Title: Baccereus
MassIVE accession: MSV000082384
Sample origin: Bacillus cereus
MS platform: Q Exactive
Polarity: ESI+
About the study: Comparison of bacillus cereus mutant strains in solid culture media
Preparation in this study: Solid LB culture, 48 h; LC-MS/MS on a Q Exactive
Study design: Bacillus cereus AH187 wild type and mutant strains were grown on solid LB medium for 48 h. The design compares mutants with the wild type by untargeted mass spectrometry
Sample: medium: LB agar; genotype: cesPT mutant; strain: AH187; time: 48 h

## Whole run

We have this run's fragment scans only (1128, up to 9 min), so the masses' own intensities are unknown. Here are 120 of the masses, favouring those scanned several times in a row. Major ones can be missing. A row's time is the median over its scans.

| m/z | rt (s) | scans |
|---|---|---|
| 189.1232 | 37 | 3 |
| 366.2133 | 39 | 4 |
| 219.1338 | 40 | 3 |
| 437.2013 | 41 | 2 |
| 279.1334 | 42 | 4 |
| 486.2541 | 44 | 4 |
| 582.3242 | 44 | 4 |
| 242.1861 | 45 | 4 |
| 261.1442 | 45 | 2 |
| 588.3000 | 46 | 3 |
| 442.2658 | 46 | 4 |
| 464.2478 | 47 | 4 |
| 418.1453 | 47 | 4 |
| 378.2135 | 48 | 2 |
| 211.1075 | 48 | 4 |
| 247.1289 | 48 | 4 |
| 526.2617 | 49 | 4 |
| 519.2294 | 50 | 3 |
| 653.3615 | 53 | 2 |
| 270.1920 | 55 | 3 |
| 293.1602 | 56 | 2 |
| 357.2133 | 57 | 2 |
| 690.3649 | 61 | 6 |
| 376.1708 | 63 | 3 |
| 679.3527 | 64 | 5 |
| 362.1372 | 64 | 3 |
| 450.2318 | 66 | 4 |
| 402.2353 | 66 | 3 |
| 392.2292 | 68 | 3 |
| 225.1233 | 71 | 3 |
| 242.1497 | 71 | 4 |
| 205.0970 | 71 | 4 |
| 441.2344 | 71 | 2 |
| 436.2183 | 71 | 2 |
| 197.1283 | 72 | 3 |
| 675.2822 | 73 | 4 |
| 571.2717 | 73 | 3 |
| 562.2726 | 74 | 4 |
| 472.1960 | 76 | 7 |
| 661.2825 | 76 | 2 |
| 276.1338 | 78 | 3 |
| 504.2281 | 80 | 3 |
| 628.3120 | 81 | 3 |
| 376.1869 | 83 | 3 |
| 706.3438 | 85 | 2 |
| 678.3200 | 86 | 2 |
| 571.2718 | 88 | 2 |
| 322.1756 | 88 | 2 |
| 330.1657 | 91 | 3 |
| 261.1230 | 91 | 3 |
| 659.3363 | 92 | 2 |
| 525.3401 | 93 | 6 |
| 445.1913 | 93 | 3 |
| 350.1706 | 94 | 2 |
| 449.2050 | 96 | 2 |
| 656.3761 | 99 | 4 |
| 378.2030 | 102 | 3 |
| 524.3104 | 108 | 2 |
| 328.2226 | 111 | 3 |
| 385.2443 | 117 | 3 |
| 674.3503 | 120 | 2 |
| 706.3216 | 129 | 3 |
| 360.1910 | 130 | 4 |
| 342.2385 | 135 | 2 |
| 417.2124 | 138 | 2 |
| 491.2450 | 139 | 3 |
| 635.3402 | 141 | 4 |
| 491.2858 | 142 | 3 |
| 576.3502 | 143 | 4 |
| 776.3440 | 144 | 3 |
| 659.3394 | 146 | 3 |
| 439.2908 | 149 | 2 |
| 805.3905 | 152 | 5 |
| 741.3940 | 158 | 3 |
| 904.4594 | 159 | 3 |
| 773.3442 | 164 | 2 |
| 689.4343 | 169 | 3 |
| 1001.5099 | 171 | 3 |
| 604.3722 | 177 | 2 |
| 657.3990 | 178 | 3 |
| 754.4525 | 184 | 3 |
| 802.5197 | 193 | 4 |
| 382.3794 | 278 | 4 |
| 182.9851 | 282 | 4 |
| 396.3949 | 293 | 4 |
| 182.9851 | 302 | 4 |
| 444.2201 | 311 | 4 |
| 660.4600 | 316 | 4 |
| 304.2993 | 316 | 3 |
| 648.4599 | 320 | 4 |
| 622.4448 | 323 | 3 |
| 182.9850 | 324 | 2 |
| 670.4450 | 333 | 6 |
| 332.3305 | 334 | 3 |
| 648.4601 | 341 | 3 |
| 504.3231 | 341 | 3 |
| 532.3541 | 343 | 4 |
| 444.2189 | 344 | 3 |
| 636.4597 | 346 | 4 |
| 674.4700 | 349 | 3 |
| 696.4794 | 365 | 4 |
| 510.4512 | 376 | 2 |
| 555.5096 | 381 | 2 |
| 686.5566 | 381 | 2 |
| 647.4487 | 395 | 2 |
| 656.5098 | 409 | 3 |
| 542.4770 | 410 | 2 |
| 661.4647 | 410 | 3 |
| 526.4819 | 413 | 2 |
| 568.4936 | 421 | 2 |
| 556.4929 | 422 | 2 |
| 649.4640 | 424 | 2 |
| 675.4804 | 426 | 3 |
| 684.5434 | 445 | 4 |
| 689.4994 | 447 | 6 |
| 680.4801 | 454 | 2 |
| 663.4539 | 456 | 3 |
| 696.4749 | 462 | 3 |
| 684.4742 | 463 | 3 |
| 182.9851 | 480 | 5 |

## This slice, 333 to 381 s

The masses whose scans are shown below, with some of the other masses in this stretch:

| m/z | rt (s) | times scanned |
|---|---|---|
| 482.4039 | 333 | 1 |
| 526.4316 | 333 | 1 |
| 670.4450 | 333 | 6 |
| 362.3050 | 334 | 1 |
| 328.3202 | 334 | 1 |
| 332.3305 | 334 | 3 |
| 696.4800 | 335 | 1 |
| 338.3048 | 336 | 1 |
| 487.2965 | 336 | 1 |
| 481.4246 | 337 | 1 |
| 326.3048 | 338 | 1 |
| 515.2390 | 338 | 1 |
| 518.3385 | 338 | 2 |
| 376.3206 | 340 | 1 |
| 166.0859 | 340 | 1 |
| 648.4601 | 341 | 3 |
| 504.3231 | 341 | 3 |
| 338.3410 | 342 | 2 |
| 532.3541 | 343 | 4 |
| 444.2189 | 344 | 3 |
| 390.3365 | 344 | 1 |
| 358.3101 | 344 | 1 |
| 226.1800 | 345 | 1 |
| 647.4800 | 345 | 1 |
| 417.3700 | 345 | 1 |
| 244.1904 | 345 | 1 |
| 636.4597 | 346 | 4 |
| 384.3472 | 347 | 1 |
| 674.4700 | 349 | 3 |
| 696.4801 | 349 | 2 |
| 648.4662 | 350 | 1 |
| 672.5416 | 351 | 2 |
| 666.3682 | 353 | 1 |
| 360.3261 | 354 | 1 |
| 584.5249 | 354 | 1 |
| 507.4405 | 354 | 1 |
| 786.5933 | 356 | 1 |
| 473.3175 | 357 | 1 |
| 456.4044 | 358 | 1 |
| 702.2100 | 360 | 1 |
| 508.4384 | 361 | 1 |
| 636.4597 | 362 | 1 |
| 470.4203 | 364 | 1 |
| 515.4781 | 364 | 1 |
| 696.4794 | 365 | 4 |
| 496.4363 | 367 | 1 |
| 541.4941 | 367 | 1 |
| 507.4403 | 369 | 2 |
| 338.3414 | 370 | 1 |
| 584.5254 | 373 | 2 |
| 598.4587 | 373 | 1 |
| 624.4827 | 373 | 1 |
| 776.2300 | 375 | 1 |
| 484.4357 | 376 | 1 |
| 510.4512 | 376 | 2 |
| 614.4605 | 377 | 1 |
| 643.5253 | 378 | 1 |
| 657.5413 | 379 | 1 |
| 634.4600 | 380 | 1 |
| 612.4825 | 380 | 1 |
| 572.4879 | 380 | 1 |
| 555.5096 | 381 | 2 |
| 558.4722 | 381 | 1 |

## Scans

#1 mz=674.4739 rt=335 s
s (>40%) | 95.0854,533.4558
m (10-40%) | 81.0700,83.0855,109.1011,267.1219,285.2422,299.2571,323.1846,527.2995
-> [M+H]+ of PE 31:2, C36H68NO8P (rule-based lipid annotation). Only the total of carbons and double bonds is known.
Annotated peaks:
m/z 81.0700 C6H9+
m/z 83.0855 C6H11+
m/z 95.0854 C7H11+
m/z 109.1011 C8H13+
m/z 267.1219 C14H19O5+
m/z 285.2422 C17H33O3+
m/z 299.2571 C18H35O3+
m/z 323.1846 C18H27O5+
m/z 533.4558 C34H61O4+

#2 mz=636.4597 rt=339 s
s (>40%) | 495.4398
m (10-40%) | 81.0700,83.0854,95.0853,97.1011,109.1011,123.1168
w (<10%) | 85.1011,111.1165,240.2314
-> Lipid: PE 28:0 (C33H66NO8P, [M+H]+).
Annotated peaks:
m/z 81.0700 C6H9+
m/z 83.0854 C6H11+
m/z 85.1011 C6H13+
m/z 95.0853 C7H11+
m/z 97.1011 C7H13+
m/z 109.1011 C8H13+
m/z 123.1168 C9H15+
m/z 495.4398 C31H59O4+

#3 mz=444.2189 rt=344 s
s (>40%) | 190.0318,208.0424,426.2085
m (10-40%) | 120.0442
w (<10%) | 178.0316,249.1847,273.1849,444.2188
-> Likely formula C25H33NO4S ([M+H]+, ion C25H34NO4S+). Estimated probability 0.97.
Annotated peaks:
m/z 120.0442 C7H6NO+
m/z 178.0316 C9H8NOS+
m/z 190.0318 C10H8NOS+
m/z 208.0424 C10H10NO2S+
m/z 273.1849 C18H25O2+
m/z 426.2085 C25H32NO3S+ (H2O lost)
m/z 444.2188 C25H34NO4S+ precursor

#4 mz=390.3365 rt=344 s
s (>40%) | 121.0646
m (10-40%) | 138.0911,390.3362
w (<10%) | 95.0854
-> Likely formula C25H43NO2 ([M+H]+, ion C25H44NO2+). Estimated probability 0.99. Class: Phenols.
Annotated peaks:
m/z 121.0646 C8H9O+
m/z 138.0911 C8H12NO+
m/z 390.3362 C25H44NO2+ precursor

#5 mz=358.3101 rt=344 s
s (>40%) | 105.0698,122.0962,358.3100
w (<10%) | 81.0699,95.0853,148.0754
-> Likely formula C24H39NO ([M+H]+, ion C24H40NO+). Estimated probability 0.97.
Annotated peaks:
m/z 105.0698 C8H9+
m/z 122.0962 C8H12N+
m/z 148.0754 C9H10NO+
m/z 358.3100 C24H40NO+ precursor

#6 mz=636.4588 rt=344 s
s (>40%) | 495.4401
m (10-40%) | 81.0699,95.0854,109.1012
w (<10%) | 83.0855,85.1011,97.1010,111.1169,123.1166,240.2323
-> Fragments are those of a phosphatidylethanolamine. Mass fits PE 28:0, C33H66NO8P, as [M+H]+. Only the total of carbons and double bonds is known.
Annotated peaks:
m/z 81.0699 C6H9+
m/z 83.0855 C6H11+
m/z 85.1011 C6H13+
m/z 95.0854 C7H11+
m/z 97.1010 C7H13+
m/z 109.1012 C8H13+
m/z 123.1166 C9H15+
m/z 495.4401 C31H59O4+

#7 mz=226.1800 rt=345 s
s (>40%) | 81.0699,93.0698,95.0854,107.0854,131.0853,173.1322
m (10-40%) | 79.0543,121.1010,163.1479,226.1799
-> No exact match. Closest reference: Brassylic acid, O=C(O)CCCCCCCCCCCC(=O)O ([M+H-H2O]+ 227.1642), shifted by -0.9840 (+HN -O). (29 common, 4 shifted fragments) That gives C13H24NO2+. Probably O replaced by NH (such as acid to amide); the site is not known. The link is tentative.
Annotated peaks:
m/z 79.0543 C6H7+
m/z 81.0699 C6H9+
m/z 93.0698 C7H9+
m/z 95.0854 C7H11+
m/z 107.0854 C8H11+
m/z 121.1010 C9H13+
m/z 131.0853 C10H11+
m/z 163.1479 C12H19+ (CH5NO2 lost)
m/z 173.1322 C13H17+ (2 H2O + NH3 lost)
m/z 226.1799 C13H24NO2+ precursor

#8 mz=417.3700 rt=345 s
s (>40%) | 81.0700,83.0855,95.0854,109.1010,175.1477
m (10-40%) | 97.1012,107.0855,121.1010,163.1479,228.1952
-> Formula only (level 4): C28H48O2, [M+H]+.
Annotated peaks:
m/z 81.0700 C6H9+
m/z 83.0855 C6H11+
m/z 95.0854 C7H11+
m/z 97.1012 C7H13+
m/z 107.0855 C8H11+
m/z 109.1010 C8H13+
m/z 121.1010 C9H13+
m/z 163.1479 C12H19+
m/z 175.1477 C13H19+

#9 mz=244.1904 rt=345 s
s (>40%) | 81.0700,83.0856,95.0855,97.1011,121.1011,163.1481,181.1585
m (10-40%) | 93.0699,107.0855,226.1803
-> Ion formula C13H26NO3+; adduct and structure open. Estimated probability 1.00.
Annotated peaks:
m/z 81.0700 C6H9+
m/z 83.0856 C6H11+
m/z 93.0699 C7H9+
m/z 95.0855 C7H11+
m/z 97.1011 C7H13+
m/z 107.0855 C8H11+
m/z 121.1011 C9H13+
m/z 163.1481 C12H19+
m/z 181.1585 C12H21O+ (CH5NO2 lost)
m/z 226.1803 C13H24NO2+ (H2O lost)

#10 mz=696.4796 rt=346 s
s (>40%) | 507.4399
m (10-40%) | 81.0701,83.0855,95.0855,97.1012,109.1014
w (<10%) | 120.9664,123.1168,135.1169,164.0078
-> [M+NH4]+ of PG 29:1, C35H67O10P (rule-based lipid annotation).
Annotated peaks:
m/z 81.0701 C6H9+
m/z 83.0855 C6H11+
m/z 95.0855 C7H11+
m/z 97.1012 C7H13+
m/z 109.1014 C8H13+
m/z 123.1168 C9H15+
m/z 135.1169 C10H15+
m/z 507.4399 C32H59O4+

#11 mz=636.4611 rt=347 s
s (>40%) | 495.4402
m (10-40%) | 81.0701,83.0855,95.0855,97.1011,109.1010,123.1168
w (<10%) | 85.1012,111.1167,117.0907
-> Lipid: PE 28:0 (C33H66NO8P, [M+H]+).
Annotated peaks:
m/z 81.0701 C6H9+
m/z 83.0855 C6H11+
m/z 85.1012 C6H13+
m/z 95.0855 C7H11+
m/z 97.1011 C7H13+
m/z 109.1010 C8H13+
m/z 123.1168 C9H15+
m/z 495.4402 C31H59O4+

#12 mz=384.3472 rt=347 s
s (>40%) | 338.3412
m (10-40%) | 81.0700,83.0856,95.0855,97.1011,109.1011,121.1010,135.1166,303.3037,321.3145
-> Likely formula C23H45NO3 ([M+H]+, ion C23H46NO3+). Estimated probability 0.98.
Chance of each structure for C23H45NO3 [M+H]+:
0.14 23-amino-23-oxotricosanoic acid, NC(=O)CCCCCCCCCCCCCCCCCCCCCC(=O)O
0.86 other
Annotated peaks:
m/z 81.0700 C6H9+
m/z 83.0856 C6H11+
m/z 95.0855 C7H11+
m/z 97.1011 C7H13+
m/z 109.1011 C8H13+
m/z 121.1010 C9H13+
m/z 135.1166 C10H15+
m/z 303.3037 C22H39+
m/z 321.3145 C22H41O+ (CH5NO2 lost)
m/z 338.3412 C22H44NO+ (CH2O2 lost)

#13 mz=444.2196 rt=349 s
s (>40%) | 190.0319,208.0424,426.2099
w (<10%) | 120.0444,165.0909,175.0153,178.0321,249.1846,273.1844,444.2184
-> Likely formula C25H33NO4S ([M+H]+, ion C25H34NO4S+). Estimated probability 0.97.
Annotated peaks:
m/z 120.0444 C7H6NO+
m/z 178.0321 C9H8NOS+
m/z 190.0319 C10H8NOS+
m/z 208.0424 C10H10NO2S+
m/z 273.1844 C18H25O2+
m/z 426.2099 C25H32NO3S+ (H2O lost)
m/z 444.2184 C25H34NO4S+ precursor

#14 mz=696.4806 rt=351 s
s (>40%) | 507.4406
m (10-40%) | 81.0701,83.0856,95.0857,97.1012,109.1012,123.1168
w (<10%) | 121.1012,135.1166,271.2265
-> Level 3: PG 29:1 | C35H67O10P | [M+NH4]+. Only the total of carbons and double bonds is known.
Annotated peaks:
m/z 81.0701 C6H9+
m/z 83.0856 C6H11+
m/z 95.0857 C7H11+
m/z 97.1012 C7H13+
m/z 109.1012 C8H13+
m/z 121.1012 C9H13+
m/z 123.1168 C9H15+
m/z 135.1166 C10H15+
m/z 507.4406 C32H59O4+

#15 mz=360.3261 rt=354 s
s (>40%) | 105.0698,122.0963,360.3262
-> Likely formula C24H41NO ([M+H]+, ion C24H42NO+). Estimated probability 1.00. Class: Fatty Acyls.
Annotated peaks:
m/z 105.0698 C8H9+
m/z 122.0963 C8H12N+
m/z 360.3262 C24H42NO+ precursor

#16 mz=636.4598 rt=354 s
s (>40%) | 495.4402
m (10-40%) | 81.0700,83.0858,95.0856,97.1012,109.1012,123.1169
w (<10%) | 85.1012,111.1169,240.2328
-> [M+H]+ of PE 28:0, C33H66NO8P (rule-based lipid annotation). Only the total of carbons and double bonds is known.
Annotated peaks:
m/z 81.0700 C6H9+
m/z 83.0858 C6H11+
m/z 95.0856 C7H11+
m/z 97.1012 C7H13+
m/z 109.1012 C8H13+
m/z 123.1169 C9H15+
m/z 495.4402 C31H59O4+

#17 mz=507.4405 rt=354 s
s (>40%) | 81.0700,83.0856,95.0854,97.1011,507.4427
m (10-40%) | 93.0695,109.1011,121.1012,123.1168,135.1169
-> Ion formula C32H59O4+; adduct and structure open. Estimated probability 0.93.
Annotated peaks:
m/z 81.0700 C6H9+
m/z 83.0856 C6H11+
m/z 93.0695 C7H9+
m/z 95.0854 C7H11+
m/z 97.1011 C7H13+
m/z 109.1011 C8H13+
m/z 121.1012 C9H13+
m/z 123.1168 C9H15+
m/z 135.1169 C10H15+
m/z 507.4427 C32H59O4+ precursor

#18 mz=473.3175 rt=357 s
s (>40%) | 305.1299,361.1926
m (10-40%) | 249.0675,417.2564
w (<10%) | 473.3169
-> Likely formula C29H45O3P ([M+H]+, ion C29H46O3P+). Estimated probability 0.92.
Chance of each structure for C29H45O3P [M+H]+:
0.25 CC(C)(C)c1ccc(OP(C)(=O)Oc2ccc(C(C)(C)C)cc2C(C)(C)C)c(C(C)(C)C)c1
0.14 bis(2,4-ditert-butylphenyl) methyl phosphite, COP(Oc1ccc(C(C)(C)C)cc1C(C)(C)C)Oc1ccc(C(C)(C)C)cc1C(C)(C)C
0.11 Cc1cc(C(C)(C)C)c(OP(O)Oc2ccc(C(C)(C)C)cc2C(C)(C)C)c(C(C)(C)C)c1
0.50 other
Annotated peaks:
m/z 249.0675 C13H14O3P+
m/z 305.1299 C17H22O3P+
m/z 361.1926 C21H30O3P+
m/z 417.2564 C25H38O3P+ (C4H8 lost)
m/z 473.3169 C29H46O3P+ precursor

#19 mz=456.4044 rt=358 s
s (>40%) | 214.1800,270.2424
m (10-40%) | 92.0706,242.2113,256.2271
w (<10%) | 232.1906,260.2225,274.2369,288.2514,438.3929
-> Ion formula C27H54NO4+; adduct and structure open. Estimated probability 0.95.
Annotated peaks:
m/z 92.0706 C3H10NO2+
m/z 214.1800 C12H24NO2+
m/z 232.1906 C12H26NO3+
m/z 242.2113 C14H28NO2+
m/z 256.2271 C15H30NO2+
m/z 270.2424 C16H32NO2+
m/z 288.2514 C16H34NO3+
m/z 438.3929 C27H52NO3+ (H2O lost)

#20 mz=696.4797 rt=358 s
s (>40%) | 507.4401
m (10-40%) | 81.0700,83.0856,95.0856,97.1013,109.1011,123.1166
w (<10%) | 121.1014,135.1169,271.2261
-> [M+NH4]+ of PG 29:1, C35H67O10P (rule-based lipid annotation). Only the total of carbons and double bonds is known.
Annotated peaks:
m/z 81.0700 C6H9+
m/z 83.0856 C6H11+
m/z 95.0856 C7H11+
m/z 97.1013 C7H13+
m/z 109.1011 C8H13+
m/z 121.1014 C9H13+
m/z 123.1166 C9H15+
m/z 135.1169 C10H15+
m/z 271.2261 C16H31O3+
m/z 507.4401 C32H59O4+

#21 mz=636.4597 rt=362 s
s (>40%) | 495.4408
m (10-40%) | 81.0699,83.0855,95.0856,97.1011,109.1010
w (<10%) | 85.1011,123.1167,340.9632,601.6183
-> PE 28:0, C33H66NO8P, [M+H]+; phosphatidylethanolamine by its class-specific fragments.
Annotated peaks:
m/z 81.0699 C6H9+
m/z 83.0855 C6H11+
m/z 85.1011 C6H13+
m/z 95.0856 C7H11+
m/z 97.1011 C7H13+
m/z 109.1010 C8H13+
m/z 123.1167 C9H15+
m/z 495.4408 C31H59O4+

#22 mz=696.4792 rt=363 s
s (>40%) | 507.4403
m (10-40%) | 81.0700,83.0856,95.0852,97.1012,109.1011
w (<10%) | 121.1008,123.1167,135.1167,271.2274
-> PG 29:1, C35H67O10P, [M+NH4]+; phosphatidylglycerol (or its isomer BMP) by its class-specific fragments.
Annotated peaks:
m/z 81.0700 C6H9+
m/z 83.0856 C6H11+
m/z 95.0852 C7H11+
m/z 97.1012 C7H13+
m/z 109.1011 C8H13+
m/z 123.1167 C9H15+
m/z 507.4403 C32H59O4+

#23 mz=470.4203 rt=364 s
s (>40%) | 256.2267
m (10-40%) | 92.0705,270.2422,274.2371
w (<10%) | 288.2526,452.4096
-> Likely formula C28H55NO4 ([M+H]+, ion C28H56NO4+). Estimated probability 0.99.
Annotated peaks:
m/z 92.0705 C3H10NO2+
m/z 256.2267 C15H30NO2+
m/z 270.2422 C16H32NO2+
m/z 274.2371 C15H32NO3+

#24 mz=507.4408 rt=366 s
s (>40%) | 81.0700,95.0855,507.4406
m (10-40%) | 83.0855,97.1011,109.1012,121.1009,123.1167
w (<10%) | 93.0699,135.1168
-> Ion formula C32H59O4+; adduct and structure open. Estimated probability 0.93. Class: Glycerolipids.
Annotated peaks:
m/z 81.0700 C6H9+
m/z 83.0855 C6H11+
m/z 93.0699 C7H9+
m/z 95.0855 C7H11+
m/z 97.1011 C7H13+
m/z 109.1012 C8H13+
m/z 121.1009 C9H13+
m/z 123.1167 C9H15+
m/z 135.1168 C10H15+
m/z 507.4406 C32H59O4+ precursor

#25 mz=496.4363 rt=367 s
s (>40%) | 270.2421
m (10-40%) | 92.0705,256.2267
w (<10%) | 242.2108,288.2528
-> Level 4: C30H57NO4 | [M+H]+.
Annotated peaks:
m/z 92.0705 C3H10NO2+
m/z 242.2108 C14H28NO2+
m/z 256.2267 C15H30NO2+
m/z 270.2421 C16H32NO2+
m/z 288.2528 C16H34NO3+

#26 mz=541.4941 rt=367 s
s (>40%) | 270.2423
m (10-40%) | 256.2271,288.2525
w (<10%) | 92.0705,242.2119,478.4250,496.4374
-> Ion formula probably C32H65N2O4+. Estimated probability 0.53.
Annotated peaks:
m/z 92.0705 C3H10NO2+
m/z 256.2271 C15H30NO2+
m/z 270.2423 C16H32NO2+
m/z 288.2525 C16H34NO3+
m/z 478.4250 C30H56NO3+
m/z 496.4374 C30H58NO4+ (C2H7N lost)

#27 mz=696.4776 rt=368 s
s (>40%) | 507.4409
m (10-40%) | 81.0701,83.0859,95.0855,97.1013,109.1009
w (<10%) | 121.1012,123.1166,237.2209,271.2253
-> [M+NH4]+ of PG 29:1, C35H67O10P (rule-based lipid annotation).
Annotated peaks:
m/z 81.0701 C6H9+
m/z 83.0859 C6H11+
m/z 95.0855 C7H11+
m/z 97.1013 C7H13+
m/z 109.1009 C8H13+
m/z 123.1166 C9H15+
m/z 507.4409 C32H59O4+

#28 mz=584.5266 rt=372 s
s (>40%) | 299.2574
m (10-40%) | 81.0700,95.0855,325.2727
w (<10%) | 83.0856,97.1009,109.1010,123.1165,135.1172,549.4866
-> Level 3: DG 15:0_17:1 | C35H66O5 | [M+NH4]+. Chain lengths come from the fragments; sn-positions and double-bond positions are open.
Annotated peaks:
m/z 81.0700 C6H9+
m/z 83.0856 C6H11+
m/z 95.0855 C7H11+
m/z 97.1009 C7H13+
m/z 109.1010 C8H13+
m/z 123.1165 C9H15+
m/z 299.2574 C18H35O3+
m/z 325.2727 C20H37O3+
m/z 549.4866 C35H65O4+ (H2O + NH3 lost)

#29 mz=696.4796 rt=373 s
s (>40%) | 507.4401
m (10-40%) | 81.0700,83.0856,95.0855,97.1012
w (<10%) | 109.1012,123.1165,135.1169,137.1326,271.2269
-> Fragments are those of a phosphatidylglycerol (or its isomer BMP). Mass fits PG 29:1, C35H67O10P, as [M+NH4]+. Sum composition; the individual chains are not resolved.
Annotated peaks:
m/z 81.0700 C6H9+
m/z 83.0856 C6H11+
m/z 95.0855 C7H11+
m/z 97.1012 C7H13+
m/z 109.1012 C8H13+
m/z 123.1165 C9H15+
m/z 507.4401 C32H59O4+

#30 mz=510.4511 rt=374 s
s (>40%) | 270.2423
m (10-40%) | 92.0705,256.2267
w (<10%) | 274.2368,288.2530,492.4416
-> Ion formula probably C31H60NO4+. Estimated probability 0.78.
Annotated peaks:
m/z 92.0705 C3H10NO2+
m/z 256.2267 C15H30NO2+
m/z 270.2423 C16H32NO2+
m/z 288.2530 C16H34NO3+

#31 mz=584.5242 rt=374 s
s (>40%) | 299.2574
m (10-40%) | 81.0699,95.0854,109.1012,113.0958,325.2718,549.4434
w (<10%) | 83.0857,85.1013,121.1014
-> Likely formula C35H66O5 ([M+NH4]+, ion C35H70NO5+). Estimated probability 0.96. Class: Glycerolipids.
Annotated peaks:
m/z 81.0699 C6H9+
m/z 83.0857 C6H11+
m/z 85.1013 C6H13+
m/z 95.0854 C7H11+
m/z 109.1012 C8H13+
m/z 113.0958 C7H13O+
m/z 121.1014 C9H13+
m/z 299.2574 C18H35O3+
m/z 325.2718 C20H37O3+

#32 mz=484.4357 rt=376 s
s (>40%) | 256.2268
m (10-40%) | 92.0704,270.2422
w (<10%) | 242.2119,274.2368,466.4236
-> Ion formula C29H58NO4+; adduct and structure open. Estimated probability 1.00.
Annotated peaks:
m/z 92.0704 C3H10NO2+
m/z 242.2119 C14H28NO2+
m/z 256.2268 C15H30NO2+
m/z 270.2422 C16H32NO2+
m/z 274.2368 C15H32NO3+

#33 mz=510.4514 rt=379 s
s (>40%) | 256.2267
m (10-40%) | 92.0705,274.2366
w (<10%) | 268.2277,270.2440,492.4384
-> Ion formula probably C31H60NO4+. Estimated probability 0.83.
Annotated peaks:
m/z 92.0705 C3H10NO2+
m/z 256.2267 C15H30NO2+
m/z 268.2277 C16H30NO2+
m/z 274.2366 C15H32NO3+

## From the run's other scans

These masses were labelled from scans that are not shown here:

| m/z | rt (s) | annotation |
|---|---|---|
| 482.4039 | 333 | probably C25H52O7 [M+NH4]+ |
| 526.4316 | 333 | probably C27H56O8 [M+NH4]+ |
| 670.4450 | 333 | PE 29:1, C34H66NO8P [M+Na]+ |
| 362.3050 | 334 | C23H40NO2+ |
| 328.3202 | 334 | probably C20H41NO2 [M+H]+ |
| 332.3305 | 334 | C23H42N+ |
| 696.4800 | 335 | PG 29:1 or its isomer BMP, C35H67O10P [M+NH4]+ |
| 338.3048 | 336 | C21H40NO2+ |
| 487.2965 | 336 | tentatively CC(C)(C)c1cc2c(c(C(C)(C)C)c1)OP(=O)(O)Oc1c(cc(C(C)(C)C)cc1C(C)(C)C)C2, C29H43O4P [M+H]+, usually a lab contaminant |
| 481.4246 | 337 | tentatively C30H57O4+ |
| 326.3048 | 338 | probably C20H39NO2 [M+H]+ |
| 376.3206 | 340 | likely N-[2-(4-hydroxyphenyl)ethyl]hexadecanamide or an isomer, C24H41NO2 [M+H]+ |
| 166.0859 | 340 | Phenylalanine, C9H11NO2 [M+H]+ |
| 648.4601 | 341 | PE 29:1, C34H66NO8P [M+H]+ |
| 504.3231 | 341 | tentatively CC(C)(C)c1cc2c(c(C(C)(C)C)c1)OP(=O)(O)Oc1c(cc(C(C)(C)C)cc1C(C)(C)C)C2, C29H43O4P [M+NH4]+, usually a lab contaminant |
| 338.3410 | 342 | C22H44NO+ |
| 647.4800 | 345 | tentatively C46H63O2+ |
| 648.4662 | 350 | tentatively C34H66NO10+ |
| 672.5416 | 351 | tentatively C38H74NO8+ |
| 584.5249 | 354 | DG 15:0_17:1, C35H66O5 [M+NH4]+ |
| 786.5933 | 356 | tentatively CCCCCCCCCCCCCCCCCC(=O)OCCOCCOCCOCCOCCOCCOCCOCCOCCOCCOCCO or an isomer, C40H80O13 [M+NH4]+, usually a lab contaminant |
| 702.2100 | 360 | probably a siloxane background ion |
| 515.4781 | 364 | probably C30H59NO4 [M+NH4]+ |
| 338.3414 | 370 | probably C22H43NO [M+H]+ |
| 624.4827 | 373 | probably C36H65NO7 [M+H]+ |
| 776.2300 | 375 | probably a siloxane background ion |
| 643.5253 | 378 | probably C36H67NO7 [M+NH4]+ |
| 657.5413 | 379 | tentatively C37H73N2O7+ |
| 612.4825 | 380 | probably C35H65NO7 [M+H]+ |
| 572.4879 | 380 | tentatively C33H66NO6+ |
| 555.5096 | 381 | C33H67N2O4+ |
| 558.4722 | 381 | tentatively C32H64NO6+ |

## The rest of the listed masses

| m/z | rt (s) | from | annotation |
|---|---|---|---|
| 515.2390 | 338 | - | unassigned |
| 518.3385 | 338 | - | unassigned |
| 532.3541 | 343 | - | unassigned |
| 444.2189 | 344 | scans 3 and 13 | probably C25H33NO4S [M+H]+ |
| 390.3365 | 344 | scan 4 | probably C25H43NO2 [M+H]+ |
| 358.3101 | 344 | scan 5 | probably C24H39NO [M+H]+ |
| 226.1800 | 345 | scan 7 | C13H24NO2+ |
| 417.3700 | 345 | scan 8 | probably C28H48O2 [M+H]+ |
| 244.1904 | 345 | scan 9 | C13H26NO3+ |
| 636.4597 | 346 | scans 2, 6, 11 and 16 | PE 28:0, C33H66NO8P [M+H]+ |
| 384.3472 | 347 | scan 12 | probably C23H45NO3 [M+H]+ |
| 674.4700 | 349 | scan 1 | PE 31:2, C36H68NO8P [M+H]+ |
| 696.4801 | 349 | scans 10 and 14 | PG 29:1 or its isomer BMP, C35H67O10P [M+NH4]+ |
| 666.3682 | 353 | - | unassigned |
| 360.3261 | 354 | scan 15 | probably C24H41NO [M+H]+ |
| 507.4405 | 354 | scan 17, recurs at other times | C32H59O4+ (perhaps background, or a peak's tail) |
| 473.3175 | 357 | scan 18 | probably C29H45O3P [M+H]+ |
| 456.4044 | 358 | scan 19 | C27H54NO4+ |
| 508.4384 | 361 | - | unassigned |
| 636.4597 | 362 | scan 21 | PE 28:0, C33H66NO8P [M+H]+ |
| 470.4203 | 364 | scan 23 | probably C28H55NO4 [M+H]+ |
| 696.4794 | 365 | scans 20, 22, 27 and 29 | PG 29:1 or its isomer BMP, C35H67O10P [M+NH4]+ |
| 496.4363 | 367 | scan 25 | probably C30H57NO4 [M+H]+ |
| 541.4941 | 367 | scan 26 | tentatively C32H65N2O4+ |
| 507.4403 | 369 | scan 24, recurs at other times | C32H59O4+ (perhaps background, or a peak's tail) |
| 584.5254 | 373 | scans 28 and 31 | DG 15:0_17:1, C35H66O5 [M+NH4]+ |
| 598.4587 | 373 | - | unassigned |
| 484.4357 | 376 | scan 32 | C29H58NO4+ |
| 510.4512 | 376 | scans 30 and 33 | tentatively C31H60NO4+ |
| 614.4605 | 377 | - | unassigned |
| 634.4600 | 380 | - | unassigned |